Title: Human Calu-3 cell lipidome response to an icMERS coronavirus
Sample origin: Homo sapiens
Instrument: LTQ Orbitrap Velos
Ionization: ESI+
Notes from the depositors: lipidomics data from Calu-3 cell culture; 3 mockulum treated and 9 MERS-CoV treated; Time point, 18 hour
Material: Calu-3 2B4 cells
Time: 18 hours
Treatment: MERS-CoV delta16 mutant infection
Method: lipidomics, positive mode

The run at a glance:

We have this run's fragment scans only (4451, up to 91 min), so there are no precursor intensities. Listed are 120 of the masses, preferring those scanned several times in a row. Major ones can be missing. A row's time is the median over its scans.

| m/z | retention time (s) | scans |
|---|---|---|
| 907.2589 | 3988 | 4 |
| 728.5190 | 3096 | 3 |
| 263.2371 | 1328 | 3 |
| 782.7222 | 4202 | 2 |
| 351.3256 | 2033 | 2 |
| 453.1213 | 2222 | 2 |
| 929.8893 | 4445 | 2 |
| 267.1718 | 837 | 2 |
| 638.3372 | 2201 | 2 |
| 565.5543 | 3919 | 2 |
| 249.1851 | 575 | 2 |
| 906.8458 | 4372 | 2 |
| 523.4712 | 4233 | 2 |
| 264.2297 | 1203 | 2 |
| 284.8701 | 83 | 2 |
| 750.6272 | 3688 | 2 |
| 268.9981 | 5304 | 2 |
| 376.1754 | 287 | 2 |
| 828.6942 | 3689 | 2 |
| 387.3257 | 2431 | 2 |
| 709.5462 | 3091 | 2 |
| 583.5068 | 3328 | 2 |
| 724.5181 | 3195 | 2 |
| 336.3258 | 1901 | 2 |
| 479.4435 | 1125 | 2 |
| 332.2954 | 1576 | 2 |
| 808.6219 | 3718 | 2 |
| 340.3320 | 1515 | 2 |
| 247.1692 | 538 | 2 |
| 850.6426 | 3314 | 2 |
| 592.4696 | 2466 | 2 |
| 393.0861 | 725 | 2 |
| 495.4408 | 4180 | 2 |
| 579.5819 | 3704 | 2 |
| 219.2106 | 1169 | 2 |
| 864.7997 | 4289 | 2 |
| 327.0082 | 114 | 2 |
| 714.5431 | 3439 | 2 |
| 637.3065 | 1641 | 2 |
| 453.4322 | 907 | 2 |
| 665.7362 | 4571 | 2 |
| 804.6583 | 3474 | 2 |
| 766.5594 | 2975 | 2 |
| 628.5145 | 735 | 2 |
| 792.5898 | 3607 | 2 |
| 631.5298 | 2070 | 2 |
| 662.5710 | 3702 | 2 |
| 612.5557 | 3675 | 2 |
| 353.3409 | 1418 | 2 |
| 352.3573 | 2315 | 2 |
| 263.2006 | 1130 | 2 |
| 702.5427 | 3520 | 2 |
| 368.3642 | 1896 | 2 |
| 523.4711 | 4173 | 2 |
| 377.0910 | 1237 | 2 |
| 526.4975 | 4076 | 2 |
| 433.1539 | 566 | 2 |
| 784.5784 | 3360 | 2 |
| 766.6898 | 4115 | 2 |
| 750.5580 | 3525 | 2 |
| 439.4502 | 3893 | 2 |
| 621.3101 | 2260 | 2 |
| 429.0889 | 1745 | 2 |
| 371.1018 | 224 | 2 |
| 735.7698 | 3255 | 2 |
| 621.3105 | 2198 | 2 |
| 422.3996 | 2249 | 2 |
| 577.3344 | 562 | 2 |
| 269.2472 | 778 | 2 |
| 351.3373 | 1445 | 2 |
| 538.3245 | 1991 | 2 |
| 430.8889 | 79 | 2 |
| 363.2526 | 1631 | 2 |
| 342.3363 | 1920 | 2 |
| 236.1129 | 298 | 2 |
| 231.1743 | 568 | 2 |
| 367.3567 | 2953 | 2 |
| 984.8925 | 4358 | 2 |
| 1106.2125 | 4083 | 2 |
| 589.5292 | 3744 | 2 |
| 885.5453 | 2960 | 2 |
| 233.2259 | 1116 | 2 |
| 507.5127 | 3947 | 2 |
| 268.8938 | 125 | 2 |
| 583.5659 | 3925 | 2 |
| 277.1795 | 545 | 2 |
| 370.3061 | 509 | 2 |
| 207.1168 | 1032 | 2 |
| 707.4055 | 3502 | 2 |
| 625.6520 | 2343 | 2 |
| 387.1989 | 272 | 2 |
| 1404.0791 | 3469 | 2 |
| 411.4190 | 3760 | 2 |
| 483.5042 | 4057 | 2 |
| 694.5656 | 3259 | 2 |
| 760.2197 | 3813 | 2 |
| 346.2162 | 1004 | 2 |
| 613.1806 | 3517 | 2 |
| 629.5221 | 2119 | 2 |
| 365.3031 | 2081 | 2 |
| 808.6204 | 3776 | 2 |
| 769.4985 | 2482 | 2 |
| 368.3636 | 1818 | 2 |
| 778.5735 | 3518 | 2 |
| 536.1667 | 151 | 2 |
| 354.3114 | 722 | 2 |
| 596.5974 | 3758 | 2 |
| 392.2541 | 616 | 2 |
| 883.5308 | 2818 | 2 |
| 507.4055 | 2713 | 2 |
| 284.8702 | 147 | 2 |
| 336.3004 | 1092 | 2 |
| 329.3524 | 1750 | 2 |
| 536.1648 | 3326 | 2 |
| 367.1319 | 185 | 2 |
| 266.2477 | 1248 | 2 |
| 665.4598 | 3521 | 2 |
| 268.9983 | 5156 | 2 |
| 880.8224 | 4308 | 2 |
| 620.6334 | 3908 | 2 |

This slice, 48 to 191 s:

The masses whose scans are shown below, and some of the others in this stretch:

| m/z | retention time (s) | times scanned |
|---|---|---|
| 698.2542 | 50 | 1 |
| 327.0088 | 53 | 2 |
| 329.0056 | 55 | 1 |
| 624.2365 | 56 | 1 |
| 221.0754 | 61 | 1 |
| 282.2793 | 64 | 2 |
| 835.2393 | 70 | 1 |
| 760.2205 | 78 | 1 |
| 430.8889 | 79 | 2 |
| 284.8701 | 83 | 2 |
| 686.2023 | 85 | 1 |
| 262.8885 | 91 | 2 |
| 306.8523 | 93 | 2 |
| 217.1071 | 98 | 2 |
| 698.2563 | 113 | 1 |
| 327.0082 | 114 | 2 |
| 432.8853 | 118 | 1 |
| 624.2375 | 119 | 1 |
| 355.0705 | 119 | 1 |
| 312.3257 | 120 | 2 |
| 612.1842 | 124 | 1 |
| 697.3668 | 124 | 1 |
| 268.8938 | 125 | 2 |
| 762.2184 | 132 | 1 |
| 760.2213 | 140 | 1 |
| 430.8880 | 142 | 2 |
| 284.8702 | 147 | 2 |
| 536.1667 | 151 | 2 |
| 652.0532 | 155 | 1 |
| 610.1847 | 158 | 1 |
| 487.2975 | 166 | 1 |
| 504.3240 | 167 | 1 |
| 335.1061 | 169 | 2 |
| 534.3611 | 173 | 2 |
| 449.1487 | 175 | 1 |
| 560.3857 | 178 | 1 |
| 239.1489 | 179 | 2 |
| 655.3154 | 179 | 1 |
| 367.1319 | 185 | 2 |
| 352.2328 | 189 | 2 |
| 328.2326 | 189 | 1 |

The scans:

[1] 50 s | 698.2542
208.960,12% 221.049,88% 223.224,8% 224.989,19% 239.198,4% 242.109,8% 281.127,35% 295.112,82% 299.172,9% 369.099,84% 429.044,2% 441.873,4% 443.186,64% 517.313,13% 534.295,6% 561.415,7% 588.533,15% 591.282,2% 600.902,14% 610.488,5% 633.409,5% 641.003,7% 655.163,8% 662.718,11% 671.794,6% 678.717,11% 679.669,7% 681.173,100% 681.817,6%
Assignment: Likely siloxane background ion. A better scan would help confirm this. Estimated probability 0.93.

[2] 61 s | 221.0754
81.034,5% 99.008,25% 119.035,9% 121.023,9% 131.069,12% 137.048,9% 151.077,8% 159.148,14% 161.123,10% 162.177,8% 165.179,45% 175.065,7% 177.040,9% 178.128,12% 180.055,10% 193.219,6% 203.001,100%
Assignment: Fragments with one fitting formula: 99.008 C4H3O3+, 81.034 C5H5O+.

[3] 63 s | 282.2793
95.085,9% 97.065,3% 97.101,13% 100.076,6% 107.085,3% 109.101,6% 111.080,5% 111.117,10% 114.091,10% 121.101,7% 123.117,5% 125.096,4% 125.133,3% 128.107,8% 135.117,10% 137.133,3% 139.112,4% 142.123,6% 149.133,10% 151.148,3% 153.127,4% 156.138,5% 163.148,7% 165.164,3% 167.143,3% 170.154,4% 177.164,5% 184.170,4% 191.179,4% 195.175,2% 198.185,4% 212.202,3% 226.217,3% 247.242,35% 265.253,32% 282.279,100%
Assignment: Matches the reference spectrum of FA 18:1 amide: C18H35NO, ion [M+H]+. Compound class: fatty acid amide.

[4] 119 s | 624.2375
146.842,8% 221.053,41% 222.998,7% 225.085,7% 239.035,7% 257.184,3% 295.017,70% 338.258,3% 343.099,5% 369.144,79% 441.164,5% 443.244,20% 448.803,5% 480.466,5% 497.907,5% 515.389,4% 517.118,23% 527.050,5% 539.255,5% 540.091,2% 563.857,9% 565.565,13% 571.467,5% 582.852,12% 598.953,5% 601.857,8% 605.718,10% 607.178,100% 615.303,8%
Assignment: Likely siloxane background ion. A better scan would help confirm this. Estimated probability 0.84.

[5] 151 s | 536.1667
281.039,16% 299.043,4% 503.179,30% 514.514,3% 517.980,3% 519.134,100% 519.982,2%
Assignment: Likely siloxane background ion. A better scan would help confirm this. Estimated probability 0.93.

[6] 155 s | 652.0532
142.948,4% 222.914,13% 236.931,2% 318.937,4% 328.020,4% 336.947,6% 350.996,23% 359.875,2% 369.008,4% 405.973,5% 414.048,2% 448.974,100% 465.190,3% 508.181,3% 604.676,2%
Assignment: Likely inorganic or metal-containing ion. Estimated probability 0.80.

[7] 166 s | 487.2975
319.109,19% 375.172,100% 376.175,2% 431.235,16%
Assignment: Precursor loses C4H8 to 431.235. [M+H]+ of C29H43O4P; best candidate, uncertain: CC(C)(C)c1cc2c(c(C(C)(C)C)c1)OP(=O)(O)Oc1c(cc(C(C)(C)C)cc1C(C)(C)C)C2. Estimated probability 0.54. Likely class: Organic phosphoric acids and derivatives.
Chance of each structure for C29H43O4P [M+H]+: CC(C)(C)c1cc2c(c(C(C)(C)C)c1)OP(=O)(O)Oc1c(cc(C(C)(C)C)cc1C(C)(C)C)C2: 0.54 | CC(C)(C)c1ccc2c(C(C)(C)C)c1Cc1c(C(C)(C)C)ccc(c1C(C)(C)C)OP(=O)(O)O2: 0.04 | COP1(=O)Oc2c(cc(C(C)(C)C)cc2C(C)(C)C)-c2cc(C(C)(C)C)cc(C(C)(C)C)c2O1: 0.04 | CC(C)(C)c1cc2c(c(C(C)(C)C)c1)Cc1c(cc(C(C)(C)C)cc1C(C)(C)C)OP(=O)(O)O2: 0.04 | not listed: 0.34

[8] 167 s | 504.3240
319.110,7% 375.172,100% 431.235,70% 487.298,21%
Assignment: Precursor loses NH3 to 487.298. Best ion formula, uncertain: C29H47NO4P+. Estimated probability 0.59.
Chance of each structure for C29H43O4P [M+NH4]+: CC(C)(C)c1cc2c(c(C(C)(C)C)c1)OP(=O)(O)Oc1c(cc(C(C)(C)C)cc1C(C)(C)C)C2: 0.47 | not listed: 0.53

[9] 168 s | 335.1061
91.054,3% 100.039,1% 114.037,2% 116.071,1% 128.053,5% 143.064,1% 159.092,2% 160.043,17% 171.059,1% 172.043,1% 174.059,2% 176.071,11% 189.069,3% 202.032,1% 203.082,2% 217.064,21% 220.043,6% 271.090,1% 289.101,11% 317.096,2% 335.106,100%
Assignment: C16H18N2O4S, [M+H]+: Penicillin G or an isomer (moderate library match). CC1(C)SC2C(N=C(O)Cc3ccccc3)C(=O)N2C1C(=O)O

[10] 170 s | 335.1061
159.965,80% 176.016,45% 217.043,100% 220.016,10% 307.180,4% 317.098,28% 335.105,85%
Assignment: [M+H]+ of C16H18N2O4S; best candidate, uncertain: Cc1nc(-c2ccc(OCC(C)C)c(C=NO)c2)sc1C(=O)O. Estimated probability 0.54.
Chance of each structure for C16H18N2O4S [M+H]+: Cc1nc(-c2ccc(OCC(C)C)c(C=NO)c2)sc1C(=O)O: 0.54 | not listed: 0.46

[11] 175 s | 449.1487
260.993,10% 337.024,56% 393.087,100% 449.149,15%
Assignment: Precursor loses C4H8 to 393.087. Best ion formula, uncertain: C19H31O8P2+. A better scan would help confirm this. Estimated probability 0.71.
Chance of each structure for C19H30O8P2 [M+H]+: CC(C)(C)c1ccc(OP2(=O)OCC3(COP(=O)(O)OC3)CO2)c(C(C)(C)C)c1: 0.32 | not listed: 0.68

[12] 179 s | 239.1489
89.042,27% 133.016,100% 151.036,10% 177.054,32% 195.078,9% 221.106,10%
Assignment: Composition C10H23O6+; not identified further. A better scan would help confirm this. Much of the strong signal is not assigned to this ion.

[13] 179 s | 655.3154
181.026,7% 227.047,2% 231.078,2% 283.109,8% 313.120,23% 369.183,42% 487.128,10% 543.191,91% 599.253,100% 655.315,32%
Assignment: Precursor loses C4H8 to 599.253. Tentative formulas, best first: C40H44N2NaO5+ 0.21.

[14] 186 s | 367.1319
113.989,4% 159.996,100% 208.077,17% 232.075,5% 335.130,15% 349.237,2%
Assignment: Composition C17H23N2O5S+; not identified further. A better scan would help confirm this. Much of the strong signal is not assigned to this ion.

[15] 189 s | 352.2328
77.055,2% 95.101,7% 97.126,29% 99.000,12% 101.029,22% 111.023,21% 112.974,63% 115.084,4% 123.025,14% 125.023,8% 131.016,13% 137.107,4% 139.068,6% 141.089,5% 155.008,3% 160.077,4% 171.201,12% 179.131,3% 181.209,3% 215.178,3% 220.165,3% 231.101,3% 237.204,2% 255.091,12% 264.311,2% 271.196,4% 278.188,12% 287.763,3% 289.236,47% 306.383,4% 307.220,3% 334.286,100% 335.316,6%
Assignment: Composition C16H34NO7+; not identified further. A better scan would help confirm this. Much of the strong signal is not assigned to this ion.

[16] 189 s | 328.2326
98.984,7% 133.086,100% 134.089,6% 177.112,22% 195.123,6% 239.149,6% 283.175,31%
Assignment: Precursor loses C2H7N to 283.175. Likely formula C14H30O7 ([M+NH4]+, ion C14H34NO7+). Estimated probability 0.81. Likely class: Organooxygen compounds.
Chance of each structure for C14H30O7 [M+NH4]+: CCOCCOCCOCCOCCOCCOCCO: 0.47 | not listed: 0.53

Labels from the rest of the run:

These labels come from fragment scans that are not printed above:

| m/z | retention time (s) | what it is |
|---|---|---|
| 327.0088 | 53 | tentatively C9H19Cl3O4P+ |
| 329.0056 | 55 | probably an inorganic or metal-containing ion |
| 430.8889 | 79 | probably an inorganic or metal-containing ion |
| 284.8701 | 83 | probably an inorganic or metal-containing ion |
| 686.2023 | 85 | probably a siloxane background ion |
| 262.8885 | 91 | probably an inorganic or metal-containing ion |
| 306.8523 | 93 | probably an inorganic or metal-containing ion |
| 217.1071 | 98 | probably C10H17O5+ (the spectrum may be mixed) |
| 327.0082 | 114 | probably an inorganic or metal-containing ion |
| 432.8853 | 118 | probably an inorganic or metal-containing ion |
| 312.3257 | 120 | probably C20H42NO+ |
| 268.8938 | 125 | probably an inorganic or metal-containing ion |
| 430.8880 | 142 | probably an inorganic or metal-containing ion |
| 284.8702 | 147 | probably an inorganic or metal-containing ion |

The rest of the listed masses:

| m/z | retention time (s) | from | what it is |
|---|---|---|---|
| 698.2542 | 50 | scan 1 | probably a siloxane background ion |
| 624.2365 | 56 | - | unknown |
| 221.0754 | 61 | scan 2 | unknown |
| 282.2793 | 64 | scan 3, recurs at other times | putatively FA 18:1 amide, C18H35NO [M+H]+, usually a lab contaminant (perhaps background, or a peak's tail) |
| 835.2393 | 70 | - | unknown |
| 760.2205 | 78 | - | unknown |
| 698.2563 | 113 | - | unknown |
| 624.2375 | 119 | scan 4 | probably a siloxane background ion |
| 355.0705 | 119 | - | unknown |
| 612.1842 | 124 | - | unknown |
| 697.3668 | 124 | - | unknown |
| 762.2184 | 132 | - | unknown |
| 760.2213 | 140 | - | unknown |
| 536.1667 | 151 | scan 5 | probably a siloxane background ion |
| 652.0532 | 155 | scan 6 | probably an inorganic or metal-containing ion |
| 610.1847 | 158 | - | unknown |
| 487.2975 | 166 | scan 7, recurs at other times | tentatively CC(C)(C)c1cc2c(c(C(C)(C)C)c1)OP(=O)(O)Oc1c(cc(C(C)(C)C)cc1C(C)(C)C)C2, C29H43O4P [M+H]+, usually a lab contaminant (perhaps background, or a peak's tail) |
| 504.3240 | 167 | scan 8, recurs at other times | tentatively C29H47NO4P+ (perhaps background, or a peak's tail) |
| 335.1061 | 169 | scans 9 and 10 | tentatively Penicillin G or an isomer, C16H18N2O4S [M+H]+ |
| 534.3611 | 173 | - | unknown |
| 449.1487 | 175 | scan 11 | tentatively C19H31O8P2+ |
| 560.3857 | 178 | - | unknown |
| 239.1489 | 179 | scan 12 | probably C10H23O6+ (the spectrum may be mixed) |
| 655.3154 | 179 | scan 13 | unknown |
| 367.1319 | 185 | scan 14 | probably C17H23N2O5S+ (the spectrum may be mixed) |
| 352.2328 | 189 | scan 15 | probably C16H34NO7+ (the spectrum may be mixed) |
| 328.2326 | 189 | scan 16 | probably C14H30O7 [M+NH4]+ |